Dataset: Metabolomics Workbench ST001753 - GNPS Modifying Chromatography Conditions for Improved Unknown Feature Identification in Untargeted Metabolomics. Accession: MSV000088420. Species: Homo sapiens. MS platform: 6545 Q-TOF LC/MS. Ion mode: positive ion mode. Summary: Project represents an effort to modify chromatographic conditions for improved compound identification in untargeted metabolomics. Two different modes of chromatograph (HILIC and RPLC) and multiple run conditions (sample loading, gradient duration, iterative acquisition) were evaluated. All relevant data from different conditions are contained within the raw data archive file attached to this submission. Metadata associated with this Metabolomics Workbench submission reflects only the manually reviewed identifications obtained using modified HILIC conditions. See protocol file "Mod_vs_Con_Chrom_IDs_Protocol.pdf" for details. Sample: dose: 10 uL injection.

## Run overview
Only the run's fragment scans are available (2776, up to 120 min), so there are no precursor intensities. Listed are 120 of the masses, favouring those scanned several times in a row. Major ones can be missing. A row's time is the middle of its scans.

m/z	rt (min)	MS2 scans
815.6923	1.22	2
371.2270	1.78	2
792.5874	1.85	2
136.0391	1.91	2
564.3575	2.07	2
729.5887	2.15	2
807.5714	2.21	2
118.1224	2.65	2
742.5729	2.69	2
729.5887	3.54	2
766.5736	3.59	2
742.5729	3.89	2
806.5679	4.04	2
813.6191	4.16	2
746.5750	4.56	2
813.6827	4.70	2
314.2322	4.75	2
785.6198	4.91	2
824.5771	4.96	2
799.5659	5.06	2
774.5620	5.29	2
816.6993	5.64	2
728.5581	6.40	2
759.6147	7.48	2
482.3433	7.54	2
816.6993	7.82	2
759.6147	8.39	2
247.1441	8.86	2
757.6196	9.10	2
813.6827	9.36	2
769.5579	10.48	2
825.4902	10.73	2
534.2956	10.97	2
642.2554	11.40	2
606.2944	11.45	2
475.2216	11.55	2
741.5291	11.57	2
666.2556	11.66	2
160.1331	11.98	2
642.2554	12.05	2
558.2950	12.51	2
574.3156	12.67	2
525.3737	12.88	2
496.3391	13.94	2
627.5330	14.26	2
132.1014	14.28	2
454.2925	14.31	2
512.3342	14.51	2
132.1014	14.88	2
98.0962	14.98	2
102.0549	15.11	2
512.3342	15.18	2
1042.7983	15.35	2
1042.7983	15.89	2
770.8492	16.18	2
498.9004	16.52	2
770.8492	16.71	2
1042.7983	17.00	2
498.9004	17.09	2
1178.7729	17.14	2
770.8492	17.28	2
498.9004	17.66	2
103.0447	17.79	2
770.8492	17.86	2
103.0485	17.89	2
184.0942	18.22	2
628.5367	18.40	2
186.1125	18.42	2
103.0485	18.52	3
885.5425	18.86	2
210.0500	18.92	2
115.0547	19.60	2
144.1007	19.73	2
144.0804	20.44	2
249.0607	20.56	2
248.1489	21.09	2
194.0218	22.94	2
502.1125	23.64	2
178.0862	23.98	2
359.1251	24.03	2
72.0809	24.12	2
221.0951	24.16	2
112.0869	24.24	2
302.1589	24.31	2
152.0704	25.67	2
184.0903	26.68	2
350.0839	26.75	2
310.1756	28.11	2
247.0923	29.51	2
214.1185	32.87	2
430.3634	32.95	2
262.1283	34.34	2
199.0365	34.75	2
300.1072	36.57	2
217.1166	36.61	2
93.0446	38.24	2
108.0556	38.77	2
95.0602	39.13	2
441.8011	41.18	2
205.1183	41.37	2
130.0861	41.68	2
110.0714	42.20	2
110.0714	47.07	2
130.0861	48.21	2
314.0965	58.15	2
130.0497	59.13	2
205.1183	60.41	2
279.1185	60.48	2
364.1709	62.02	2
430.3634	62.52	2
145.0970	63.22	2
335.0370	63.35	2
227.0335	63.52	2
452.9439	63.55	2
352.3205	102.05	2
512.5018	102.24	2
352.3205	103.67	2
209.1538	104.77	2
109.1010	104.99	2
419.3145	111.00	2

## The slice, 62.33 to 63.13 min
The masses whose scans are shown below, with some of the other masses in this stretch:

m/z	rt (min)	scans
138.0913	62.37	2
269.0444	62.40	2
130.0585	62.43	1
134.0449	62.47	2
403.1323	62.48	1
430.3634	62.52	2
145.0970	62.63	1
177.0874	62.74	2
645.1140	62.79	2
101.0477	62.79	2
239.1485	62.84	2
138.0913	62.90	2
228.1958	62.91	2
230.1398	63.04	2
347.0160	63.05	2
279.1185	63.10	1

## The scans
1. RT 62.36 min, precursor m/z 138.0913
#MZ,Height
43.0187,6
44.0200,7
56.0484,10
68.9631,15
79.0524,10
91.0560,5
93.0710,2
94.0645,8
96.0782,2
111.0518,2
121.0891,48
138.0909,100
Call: Likely formula C8H11NO ([M+H]+, ion C8H12NO+). A better scan would help confirm this.
Fragment ions:
43.0187 C2H3O+ loss of C6H9N
94.0645 C6H8N+ loss of C2H4O
121.0891 C8H11N+•
138.0909 precursor
Structure candidates for C8H11NO [M+H]+, most likely first:
CC1=CCC(C=NO)=CC1 (0.10)
something else (0.90)

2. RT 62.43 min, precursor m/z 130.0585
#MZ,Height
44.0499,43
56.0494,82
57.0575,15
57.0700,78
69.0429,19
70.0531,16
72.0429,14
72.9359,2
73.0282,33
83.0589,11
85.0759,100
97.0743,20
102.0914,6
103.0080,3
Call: No annotation.

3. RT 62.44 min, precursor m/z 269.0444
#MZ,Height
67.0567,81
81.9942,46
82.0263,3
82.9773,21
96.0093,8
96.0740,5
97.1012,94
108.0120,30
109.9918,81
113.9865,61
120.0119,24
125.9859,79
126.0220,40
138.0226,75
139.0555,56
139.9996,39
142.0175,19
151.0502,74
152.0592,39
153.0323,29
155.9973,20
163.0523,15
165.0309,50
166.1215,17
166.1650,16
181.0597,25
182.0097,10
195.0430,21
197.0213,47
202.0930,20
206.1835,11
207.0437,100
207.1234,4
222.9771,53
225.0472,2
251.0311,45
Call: Tentative composition C15H9O5+. This ion alone may not settle the call. Much of the strong signal is not assigned to this ion.

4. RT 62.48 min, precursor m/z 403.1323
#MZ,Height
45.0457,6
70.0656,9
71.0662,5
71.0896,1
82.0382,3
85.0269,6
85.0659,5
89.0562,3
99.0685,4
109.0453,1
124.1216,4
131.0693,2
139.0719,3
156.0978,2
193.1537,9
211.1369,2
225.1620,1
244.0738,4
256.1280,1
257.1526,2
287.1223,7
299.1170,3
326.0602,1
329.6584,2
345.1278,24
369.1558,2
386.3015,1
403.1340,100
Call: C14H24N2O10, seen as [M+Na]+; assigned to EGTA, O=C(O)CN(CCOCCOCCN(CC(=O)O)CC(=O)O)CC(=O)O.
Fragment ions:
70.0656 C4H8N+
131.0693 C6H11O3+
193.1537 C8H21N2O3+
287.1223 C12H19N2O6+
403.1340 precursor
Structure candidates for C14H24N2O10 [M+Na]+, most likely first:
EGTA, O=C(O)CN(CCOCCOCCN(CC(=O)O)CC(=O)O)CC(=O)O (1.00)
something else (0.00)

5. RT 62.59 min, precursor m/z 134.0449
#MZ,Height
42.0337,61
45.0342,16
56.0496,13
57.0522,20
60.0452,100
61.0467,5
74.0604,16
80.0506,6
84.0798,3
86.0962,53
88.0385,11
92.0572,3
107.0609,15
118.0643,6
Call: Precursor loses CH2O2 to 88.0385, C2H2O3 to 60.0452. Low-mass fragments fit 74.0604 C3H8NO+, 56.0496 C3H6N+, 42.0337 C2H4N+.

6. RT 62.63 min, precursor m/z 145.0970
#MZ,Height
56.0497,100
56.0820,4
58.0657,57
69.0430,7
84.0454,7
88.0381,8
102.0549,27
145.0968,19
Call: Likely formula C6H12N2O2 ([M+H]+, ion C6H13N2O2+).
Fragment ions:
56.0497 C3H6N+ loss of C3H7NO2
58.0657 C3H8N+ loss of C3H5NO2
102.0549 C4H8NO2+ loss of C2H5N
145.0968 precursor

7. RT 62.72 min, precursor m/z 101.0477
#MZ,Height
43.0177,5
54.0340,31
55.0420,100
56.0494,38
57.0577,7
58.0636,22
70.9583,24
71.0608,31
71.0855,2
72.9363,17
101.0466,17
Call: Precursor loses CH2O2 to 55.0420. Low-mass fragments fit 56.0494 C3H6N+, 54.0340 C3H4N+, 43.0177 C2H3O+.

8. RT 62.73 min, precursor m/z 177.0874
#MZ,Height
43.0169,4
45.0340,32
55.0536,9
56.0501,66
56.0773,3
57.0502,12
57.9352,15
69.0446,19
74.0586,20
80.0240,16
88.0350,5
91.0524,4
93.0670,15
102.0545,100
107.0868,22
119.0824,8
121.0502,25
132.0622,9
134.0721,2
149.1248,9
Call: Likely formula C6H12N2O4 ([M+H]+, ion C6H13N2O4+). A better scan would help confirm this.
Fragment ions:
43.0169 C2H3O+
45.0340 C2H5O+
55.0536 C4H7+
56.0501 C3H6N+
69.0446 C3H5N2+
102.0545 C4H8NO2+ loss of C2H5NO2
121.0502 C4H9O4+ loss of C2H4N2
Structure candidates for C6H12N2O4 [M+H]+, most likely first:
Ethylenediaminediacetic acid, O=C(O)CNCCNCC(=O)O (0.19)
something else (0.81)

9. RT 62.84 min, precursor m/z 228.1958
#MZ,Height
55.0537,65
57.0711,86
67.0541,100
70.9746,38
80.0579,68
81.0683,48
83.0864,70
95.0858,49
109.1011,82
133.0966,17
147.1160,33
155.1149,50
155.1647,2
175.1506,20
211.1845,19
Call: The ion is C13H26NO2+. A better scan would help confirm this.
Fragment ions:
55.0537 C4H7+
67.0541 C5H7+
83.0864 C6H11+
95.0858 C7H11+
109.1011 C8H13+
147.1160 C11H15+

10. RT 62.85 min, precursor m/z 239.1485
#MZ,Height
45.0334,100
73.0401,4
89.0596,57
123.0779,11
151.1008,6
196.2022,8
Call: Likely pentaethylene glycol, OCCOCCOCCOCCOCCO or a close isomer (C10H22O6, [M+H]+).
Fragment ions:
45.0334 C2H5O+
89.0596 C4H9O2+
Structure candidates for C10H22O6 [M+H]+, most likely first:
pentaethylene glycol, OCCOCCOCCOCCOCCO (0.32)
something else (0.68)

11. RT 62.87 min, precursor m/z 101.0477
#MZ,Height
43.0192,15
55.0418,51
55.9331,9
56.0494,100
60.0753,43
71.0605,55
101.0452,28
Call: Precursor loses CH2O2 to 55.0418. Low-mass fragments fit 56.0494 C3H6N+.

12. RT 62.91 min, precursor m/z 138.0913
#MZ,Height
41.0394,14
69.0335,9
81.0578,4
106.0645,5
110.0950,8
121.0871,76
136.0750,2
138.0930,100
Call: Low-mass fragments fit 106.0645 C7H8N+, 69.0335 C4H5O+.

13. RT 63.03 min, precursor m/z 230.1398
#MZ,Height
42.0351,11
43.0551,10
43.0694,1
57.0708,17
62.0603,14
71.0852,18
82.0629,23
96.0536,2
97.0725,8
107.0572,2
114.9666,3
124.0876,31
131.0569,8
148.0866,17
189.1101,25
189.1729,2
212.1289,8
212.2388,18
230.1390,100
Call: The ion is C12H16N5+. A better scan would help confirm this.

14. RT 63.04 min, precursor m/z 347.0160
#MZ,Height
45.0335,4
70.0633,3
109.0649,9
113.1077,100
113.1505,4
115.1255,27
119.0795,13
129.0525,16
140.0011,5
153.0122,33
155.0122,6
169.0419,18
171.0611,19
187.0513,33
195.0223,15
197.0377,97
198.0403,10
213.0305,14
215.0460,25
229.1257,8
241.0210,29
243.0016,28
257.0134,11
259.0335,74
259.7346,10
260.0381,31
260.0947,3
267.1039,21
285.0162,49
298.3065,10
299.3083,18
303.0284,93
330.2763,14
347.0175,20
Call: Low-mass fragments fit 113.1077 C6H13N2+, 109.0649 C7H9O+.

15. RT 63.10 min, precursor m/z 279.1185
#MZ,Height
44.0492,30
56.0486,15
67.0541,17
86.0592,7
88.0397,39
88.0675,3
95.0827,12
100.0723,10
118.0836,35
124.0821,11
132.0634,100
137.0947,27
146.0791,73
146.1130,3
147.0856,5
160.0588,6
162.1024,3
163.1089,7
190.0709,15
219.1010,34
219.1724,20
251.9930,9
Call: The ion is C10H19N2O7+.

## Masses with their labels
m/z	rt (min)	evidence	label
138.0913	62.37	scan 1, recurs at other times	probably C8H11NO [M+H]+ (perhaps background, or a peak's tail)
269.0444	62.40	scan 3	tentatively C15H9O5+ (the spectrum may be mixed)
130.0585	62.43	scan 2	unknown
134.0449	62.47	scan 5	unknown
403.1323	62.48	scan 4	EGTA, C14H24N2O10 [M+Na]+, usually a lab contaminant
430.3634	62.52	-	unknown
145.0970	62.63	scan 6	probably C6H12N2O2 [M+H]+
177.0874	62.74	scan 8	probably C6H12N2O4 [M+H]+
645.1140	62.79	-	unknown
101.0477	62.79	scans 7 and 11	unknown
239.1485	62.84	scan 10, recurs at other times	likely pentaethylene glycol or an isomer, C10H22O6 [M+H]+, usually a lab contaminant (perhaps background, or a peak's tail)
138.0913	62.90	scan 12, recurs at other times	unknown (perhaps background, or a peak's tail)
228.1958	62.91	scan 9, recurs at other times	probably C13H26NO2+ (perhaps background, or a peak's tail)
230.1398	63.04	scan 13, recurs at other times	probably C12H16N5+ (perhaps background, or a peak's tail)
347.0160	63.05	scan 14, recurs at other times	unknown (perhaps background, or a peak's tail)
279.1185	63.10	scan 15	probably C10H19N2O7+